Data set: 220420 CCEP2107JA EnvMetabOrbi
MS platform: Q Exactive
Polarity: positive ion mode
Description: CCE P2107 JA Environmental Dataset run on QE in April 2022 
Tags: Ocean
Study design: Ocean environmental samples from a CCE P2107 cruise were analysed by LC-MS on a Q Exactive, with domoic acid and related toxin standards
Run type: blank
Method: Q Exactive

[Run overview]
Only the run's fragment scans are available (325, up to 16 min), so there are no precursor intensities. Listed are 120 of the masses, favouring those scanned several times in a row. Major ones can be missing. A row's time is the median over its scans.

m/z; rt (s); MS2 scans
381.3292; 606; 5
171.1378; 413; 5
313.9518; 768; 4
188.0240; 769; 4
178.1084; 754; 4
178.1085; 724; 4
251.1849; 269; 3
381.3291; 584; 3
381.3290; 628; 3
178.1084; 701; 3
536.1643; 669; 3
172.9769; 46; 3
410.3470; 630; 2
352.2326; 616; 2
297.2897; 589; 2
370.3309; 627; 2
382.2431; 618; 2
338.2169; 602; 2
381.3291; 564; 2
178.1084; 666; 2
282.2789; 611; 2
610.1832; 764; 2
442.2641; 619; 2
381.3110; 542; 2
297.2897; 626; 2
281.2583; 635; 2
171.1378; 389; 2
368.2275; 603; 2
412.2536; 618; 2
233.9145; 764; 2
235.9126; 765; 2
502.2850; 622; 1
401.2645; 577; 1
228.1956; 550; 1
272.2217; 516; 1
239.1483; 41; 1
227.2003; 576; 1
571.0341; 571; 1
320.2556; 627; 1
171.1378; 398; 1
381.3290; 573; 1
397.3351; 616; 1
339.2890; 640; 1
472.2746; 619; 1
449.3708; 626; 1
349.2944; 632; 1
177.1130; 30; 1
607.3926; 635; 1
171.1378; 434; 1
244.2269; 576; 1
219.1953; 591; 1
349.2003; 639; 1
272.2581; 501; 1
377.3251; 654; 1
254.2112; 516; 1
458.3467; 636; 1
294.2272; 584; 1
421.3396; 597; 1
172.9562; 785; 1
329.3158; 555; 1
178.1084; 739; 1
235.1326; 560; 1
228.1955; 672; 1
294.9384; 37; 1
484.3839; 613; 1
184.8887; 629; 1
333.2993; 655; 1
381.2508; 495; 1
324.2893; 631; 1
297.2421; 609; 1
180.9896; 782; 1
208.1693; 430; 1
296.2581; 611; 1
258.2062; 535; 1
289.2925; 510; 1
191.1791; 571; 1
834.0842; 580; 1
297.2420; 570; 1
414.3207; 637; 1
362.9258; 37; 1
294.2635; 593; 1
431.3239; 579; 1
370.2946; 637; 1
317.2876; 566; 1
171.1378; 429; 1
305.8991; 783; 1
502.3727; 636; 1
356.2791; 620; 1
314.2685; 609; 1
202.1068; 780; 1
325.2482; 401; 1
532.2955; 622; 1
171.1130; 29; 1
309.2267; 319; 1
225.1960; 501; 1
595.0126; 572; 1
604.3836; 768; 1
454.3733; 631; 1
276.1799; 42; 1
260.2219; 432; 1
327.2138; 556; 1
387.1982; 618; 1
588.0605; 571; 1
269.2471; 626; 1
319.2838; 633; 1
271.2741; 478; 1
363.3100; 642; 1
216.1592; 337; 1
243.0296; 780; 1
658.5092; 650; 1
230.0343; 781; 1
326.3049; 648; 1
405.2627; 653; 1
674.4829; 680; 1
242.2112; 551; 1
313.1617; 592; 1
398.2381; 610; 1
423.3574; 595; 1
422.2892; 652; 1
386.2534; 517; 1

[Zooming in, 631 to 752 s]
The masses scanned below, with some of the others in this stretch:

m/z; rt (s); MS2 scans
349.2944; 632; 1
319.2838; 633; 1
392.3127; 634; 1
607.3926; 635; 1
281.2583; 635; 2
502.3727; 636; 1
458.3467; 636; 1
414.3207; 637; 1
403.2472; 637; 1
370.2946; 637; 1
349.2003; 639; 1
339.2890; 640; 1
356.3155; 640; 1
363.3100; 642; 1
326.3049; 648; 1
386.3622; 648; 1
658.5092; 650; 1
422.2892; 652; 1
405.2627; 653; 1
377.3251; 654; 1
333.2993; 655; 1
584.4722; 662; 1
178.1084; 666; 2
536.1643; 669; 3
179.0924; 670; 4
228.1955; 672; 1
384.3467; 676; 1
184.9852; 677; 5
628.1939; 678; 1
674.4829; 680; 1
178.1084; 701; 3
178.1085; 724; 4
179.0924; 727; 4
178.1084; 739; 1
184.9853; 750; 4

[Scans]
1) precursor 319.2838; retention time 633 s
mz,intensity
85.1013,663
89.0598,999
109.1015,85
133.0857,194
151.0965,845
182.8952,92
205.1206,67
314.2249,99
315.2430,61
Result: Likely Triethylene Glycol Monododecyl Ether, CCCCCCCCCCCCOCCOCCOCCO or a close isomer (C18H38O4, [M+H]+). Estimated probability 0.87.
Structure candidates for C18H38O4 [M+H]+, most likely first:
- 0.47 Triethylene Glycol Monododecyl Ether, CCCCCCCCCCCCOCCOCCOCCO
- 0.53 something else
Peak formulas, by exact mass:
- 85.1013 C6H13+
- 109.1015 C8H13+
- 151.0965 C6H15O4+

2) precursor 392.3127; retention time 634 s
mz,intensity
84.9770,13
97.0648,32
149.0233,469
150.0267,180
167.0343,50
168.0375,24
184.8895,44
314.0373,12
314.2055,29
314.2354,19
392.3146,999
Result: Composition C22H43NNaO3+; not identified further. Another ion of the same compound would help confirm this.

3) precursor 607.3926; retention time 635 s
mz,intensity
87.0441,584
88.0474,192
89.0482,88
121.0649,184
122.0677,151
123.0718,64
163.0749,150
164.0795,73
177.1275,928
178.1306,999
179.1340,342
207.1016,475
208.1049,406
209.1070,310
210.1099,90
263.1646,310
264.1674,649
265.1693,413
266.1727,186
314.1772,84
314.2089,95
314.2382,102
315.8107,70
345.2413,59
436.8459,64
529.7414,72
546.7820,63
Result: Low-mass fragments fit 121.0649 C8H9O+, 87.0441 C4H7O2+.

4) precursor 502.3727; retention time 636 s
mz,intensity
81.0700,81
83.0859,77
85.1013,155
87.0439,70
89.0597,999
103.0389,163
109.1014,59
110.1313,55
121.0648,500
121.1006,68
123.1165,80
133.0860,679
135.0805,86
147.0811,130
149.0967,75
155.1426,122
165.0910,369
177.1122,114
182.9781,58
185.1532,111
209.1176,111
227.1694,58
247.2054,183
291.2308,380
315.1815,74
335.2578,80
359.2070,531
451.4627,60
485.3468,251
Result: C27H52NO7+; most likely C27H48O7 as [M+NH4]+. No structure assigned. Estimated probability 0.97. Class: Benzene and substituted derivatives.
Structure candidates for C27H48O7 [M+NH4]+, most likely first:
- 0.21 CCCCCCC(C)(C)c1ccc(OCCOCCOCCOCCOCCOCCO)cc1
- 0.14 CCCCCCCCCc1ccc(OCCOCCOCCOCCOCCOCCO)cc1
- 0.65 something else
Peak formulas, by exact mass:
- 81.0700 C6H9+
- 83.0859 C6H11+
- 85.1013 C6H13+
- 87.0439 C4H7O2+
- 103.0389 C4H7O3+
- 109.1014 C8H13+
- 121.0648 C8H9O+
- 121.1006 C9H13+
- 123.1165 C9H15+
- 135.0805 C9H11O+
- 147.0811 C10H11O+
- 149.0967 C10H13O+
- 155.1426 C10H19O+
- 165.0910 C10H13O2+
- 185.1532 C11H21O2+
- 209.1176 C12H17O3+
- 247.2054 C17H27O+
- 315.1815 C16H27O6+
- 359.2070 C18H31O7+
- 485.3468 C27H49O7+

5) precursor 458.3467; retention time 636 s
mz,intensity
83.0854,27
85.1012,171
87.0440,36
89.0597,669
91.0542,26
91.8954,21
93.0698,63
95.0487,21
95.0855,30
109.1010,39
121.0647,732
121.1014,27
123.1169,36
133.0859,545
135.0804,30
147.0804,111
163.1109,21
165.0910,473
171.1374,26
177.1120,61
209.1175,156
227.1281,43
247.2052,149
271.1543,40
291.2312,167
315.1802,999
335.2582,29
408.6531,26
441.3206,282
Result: C25H48NO6+; most likely C25H44O6 as [M+NH4]+. No structure assigned. Estimated probability 1.00. Class: Benzene and substituted derivatives.
Structure candidates for C25H44O6 [M+NH4]+, most likely first:
- 0.28 CCCCCCC(C)(C)c1ccc(OCCOCCOCCOCCOCCO)cc1
- 0.14 CCCCCCCCCc1ccc(OCCOCCOCCOCCOCCO)cc1
- 0.58 something else
Peak formulas, by exact mass:
- 85.1012 C6H13+
- 93.0698 C7H9+
- 121.0647 C8H9O+
- 147.0804 C10H11O+
- 165.0910 C10H13O2+
- 209.1175 C12H17O3+
- 227.1281 C12H19O4+
- 247.2052 C17H27O+
- 315.1802 C16H27O6+
- 441.3206 C25H45O6+

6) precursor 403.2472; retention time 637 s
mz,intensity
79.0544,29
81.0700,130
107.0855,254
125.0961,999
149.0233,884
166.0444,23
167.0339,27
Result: C24H35O5+; most likely C24H34O5 as [M+H]+. No structure assigned. Estimated probability 0.85.
Peak formulas, by exact mass:
- 81.0700 C6H9+
- 107.0855 C8H11+
- 125.0961 C8H13O+
- 149.0233 C8H5O3+

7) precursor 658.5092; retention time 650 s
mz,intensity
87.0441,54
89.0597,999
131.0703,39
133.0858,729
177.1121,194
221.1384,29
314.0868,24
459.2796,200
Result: C33H72NO11+; most likely C33H68O11 as [M+NH4]+. No structure assigned. Estimated probability 0.78. Class: Organooxygen compounds.
Structure candidates for C33H68O11 [M+NH4]+, most likely first:
- 0.23 C13-Alcohol-10-ethoxylate, CCCCCCCCCCCCCOCCOCCOCCOCCOCCOCCOCCOCCOCCOCCO
- 0.20 CCCCCCCCCCCC(C)OCCOCCOCCOCCOCCOCCOCCOCCOCCOCCO
- 0.05 CC(C)CCCCCCCCCCOCCOCCOCCOCCOCCOCCOCCOCCOCCOCCO
- 0.52 something else
Peak formulas, by exact mass:
- 87.0441 C4H7O2+
- 89.0597 C4H9O2+
- 133.0858 C6H13O3+
- 177.1121 C8H17O4+
- 459.2796 C20H43O11+

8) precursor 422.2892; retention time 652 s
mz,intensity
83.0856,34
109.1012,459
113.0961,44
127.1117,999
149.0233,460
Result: Ion formula probably C24H40NO5+. Estimated probability 0.86.
Peak formulas, by exact mass:
- 109.1012 C8H13+
- 113.0961 C7H13O+
- 127.1117 C8H15O+
- 149.0233 C8H5O3+

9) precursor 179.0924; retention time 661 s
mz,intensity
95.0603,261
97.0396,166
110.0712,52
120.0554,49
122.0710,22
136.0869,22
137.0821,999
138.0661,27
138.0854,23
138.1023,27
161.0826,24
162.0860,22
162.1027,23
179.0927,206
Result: C8H11N4O+; most likely C8H10N4O as [M+H]+. No structure assigned. Estimated probability 0.81.
Peak formulas, by exact mass:
- 95.0603 C5H7N2+
- 97.0396 C4H5N2O+
- 110.0712 C5H8N3+
- 120.0554 C6H6N3+
- 137.0821 C6H9N4+
- 179.0927 C8H11N4O+ precursor

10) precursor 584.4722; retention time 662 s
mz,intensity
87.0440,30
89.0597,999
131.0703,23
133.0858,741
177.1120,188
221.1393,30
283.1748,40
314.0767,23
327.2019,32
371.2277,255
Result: [M+NH4]+ of C30H62O9; a weak lead is CCCCCCCCCCCCCCOCCOCCOCCOCCOCCOCCOCCOCCO or something close to it. Estimated probability 0.60. Class: Organooxygen compounds.
Peak formulas, by exact mass:
- 89.0597 C4H9O2+
- 133.0858 C6H13O3+
- 177.1120 C8H17O4+
- 371.2277 C16H35O9+

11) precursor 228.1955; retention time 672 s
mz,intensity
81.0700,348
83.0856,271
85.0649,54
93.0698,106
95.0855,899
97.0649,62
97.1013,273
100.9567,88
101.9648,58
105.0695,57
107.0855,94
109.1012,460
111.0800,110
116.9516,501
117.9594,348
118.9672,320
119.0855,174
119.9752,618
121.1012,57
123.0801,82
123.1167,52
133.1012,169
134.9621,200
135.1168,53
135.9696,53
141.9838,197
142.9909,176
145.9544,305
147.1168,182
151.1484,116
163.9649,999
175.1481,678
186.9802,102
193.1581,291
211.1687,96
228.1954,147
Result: Composition C13H26NO2+; not identified further. Estimated probability 0.99.
Peak formulas, by exact mass:
- 81.0700 C6H9+
- 83.0856 C6H11+
- 85.0649 C5H9O+
- 93.0698 C7H9+
- 95.0855 C7H11+
- 97.0649 C6H9O+
- 97.1013 C7H13+
- 105.0695 C8H9+
- 107.0855 C8H11+
- 109.1012 C8H13+
- 111.0800 C7H11O+
- 119.0855 C9H11+
- 121.1012 C9H13+
- 123.0801 C8H11O+
- 123.1167 C9H15+
- 133.1012 C10H13+
- 135.1168 C10H15+
- 147.1168 C11H15+
- 151.1484 C11H19+
- 175.1481 C13H19+
- 193.1581 C13H21O+
- 211.1687 C13H23O2+
- 228.1954 C13H26NO2+ precursor

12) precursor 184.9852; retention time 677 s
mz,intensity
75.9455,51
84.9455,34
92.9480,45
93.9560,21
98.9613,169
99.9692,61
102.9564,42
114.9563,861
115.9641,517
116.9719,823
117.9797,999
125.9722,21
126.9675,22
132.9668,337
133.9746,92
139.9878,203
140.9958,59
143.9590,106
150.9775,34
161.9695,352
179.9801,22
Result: Reads as inorganic or metal-containing ion. Estimated probability 0.80.

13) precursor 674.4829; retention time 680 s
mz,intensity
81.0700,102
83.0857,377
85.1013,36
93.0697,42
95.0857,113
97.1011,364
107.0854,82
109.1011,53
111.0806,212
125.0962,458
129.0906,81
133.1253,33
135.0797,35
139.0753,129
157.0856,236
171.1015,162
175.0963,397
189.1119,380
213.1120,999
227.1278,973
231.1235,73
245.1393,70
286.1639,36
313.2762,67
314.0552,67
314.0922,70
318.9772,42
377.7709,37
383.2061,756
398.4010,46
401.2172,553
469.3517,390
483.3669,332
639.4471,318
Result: Ion formula probably C36H68NO10+.
Peak formulas, by exact mass:
- 81.0700 C6H9+
- 83.0857 C6H11+
- 93.0697 C7H9+
- 95.0857 C7H11+
- 97.1011 C7H13+
- 107.0854 C8H11+
- 109.1011 C8H13+
- 111.0806 C7H11O+
- 125.0962 C8H13O+
- 129.0906 C7H13O2+
- 139.0753 C8H11O2+
- 157.0856 C8H13O3+
- 171.1015 C9H15O3+
- 175.0963 C8H15O4+
- 189.1119 C9H17O4+
- 213.1120 C11H17O4+
- 227.1278 C12H19O4+
- 231.1235 C11H19O5+
- 245.1393 C12H21O5+
- 401.2172 C20H33O8+
- 469.3517 C27H49O6+
- 639.4471 C36H63O9+

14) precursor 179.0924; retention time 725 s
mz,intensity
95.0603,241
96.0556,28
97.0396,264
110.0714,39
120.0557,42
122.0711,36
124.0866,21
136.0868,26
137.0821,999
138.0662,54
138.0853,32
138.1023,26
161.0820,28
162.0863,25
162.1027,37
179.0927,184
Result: C8H11N4O+; most likely C8H10N4O as [M+H]+. No structure assigned. Estimated probability 0.81.
Peak formulas, by exact mass:
- 95.0603 C5H7N2+
- 97.0396 C4H5N2O+
- 120.0557 C6H6N3+
- 137.0821 C6H9N4+
- 138.0662 C6H8N3O+
- 179.0927 C8H11N4O+ precursor

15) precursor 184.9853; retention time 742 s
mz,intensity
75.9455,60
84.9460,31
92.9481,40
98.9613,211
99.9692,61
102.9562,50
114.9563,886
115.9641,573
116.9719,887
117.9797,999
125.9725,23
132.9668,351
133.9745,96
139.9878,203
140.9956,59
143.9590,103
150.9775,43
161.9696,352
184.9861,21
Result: Reads as inorganic or metal-containing ion. Estimated probability 0.80.

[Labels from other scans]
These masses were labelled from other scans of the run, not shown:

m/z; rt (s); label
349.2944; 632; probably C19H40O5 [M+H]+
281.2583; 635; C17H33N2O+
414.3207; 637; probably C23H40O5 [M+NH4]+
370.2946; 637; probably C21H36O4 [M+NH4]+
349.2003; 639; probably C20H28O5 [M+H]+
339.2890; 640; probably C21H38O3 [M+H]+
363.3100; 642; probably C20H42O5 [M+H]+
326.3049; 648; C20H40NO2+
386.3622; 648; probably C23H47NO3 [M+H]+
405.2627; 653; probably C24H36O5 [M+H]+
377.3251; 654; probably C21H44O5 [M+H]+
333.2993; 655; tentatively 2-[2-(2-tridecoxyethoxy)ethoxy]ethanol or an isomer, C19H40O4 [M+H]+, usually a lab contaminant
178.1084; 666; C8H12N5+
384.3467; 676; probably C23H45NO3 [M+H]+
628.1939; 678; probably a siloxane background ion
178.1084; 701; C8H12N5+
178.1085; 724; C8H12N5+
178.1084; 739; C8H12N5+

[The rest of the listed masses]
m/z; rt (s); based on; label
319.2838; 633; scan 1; likely Triethylene Glycol Monododecyl Ether or an isomer, C18H38O4 [M+H]+, usually a lab contaminant
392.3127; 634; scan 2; probably C22H43NNaO3+
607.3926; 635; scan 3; unlabelled
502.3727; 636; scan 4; probably C27H48O7 [M+NH4]+
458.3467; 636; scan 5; probably C25H44O6 [M+NH4]+
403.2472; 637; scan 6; probably C24H34O5 [M+H]+
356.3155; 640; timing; probably [M+NH4]+ of the molecule that gives 339.2890 (C21H38O3)
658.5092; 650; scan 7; probably C33H68O11 [M+NH4]+
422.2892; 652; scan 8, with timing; probably [M+NH4]+ of the molecule that gives 405.2627 (C24H36O5)
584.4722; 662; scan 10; tentatively CCCCCCCCCCCCCCOCCOCCOCCOCCOCCOCCOCCOCCO or an isomer, C30H62O9 [M+NH4]+, usually a lab contaminant
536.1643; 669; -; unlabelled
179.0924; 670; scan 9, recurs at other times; probably C8H10N4O [M+H]+ (perhaps background, or a peak's tail)
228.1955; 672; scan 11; C13H26NO2+
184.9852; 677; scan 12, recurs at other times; probably an inorganic or metal-containing ion (perhaps background, or a peak's tail)
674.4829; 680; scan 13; tentatively C36H68NO10+
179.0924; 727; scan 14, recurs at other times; probably C8H10N4O [M+H]+ (perhaps background, or a peak's tail)
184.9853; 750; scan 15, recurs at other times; probably an inorganic or metal-containing ion (perhaps background, or a peak's tail)

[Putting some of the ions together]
- At 640 s, 2 masses probably come from one molecule, C21H38O3: 339.2890 [M+H]+ and 356.3155 [M+NH4]+.
- At 653 s, 2 masses probably come from one molecule, C24H36O5: 405.2627 [M+H]+ and 422.2892 [M+NH4]+.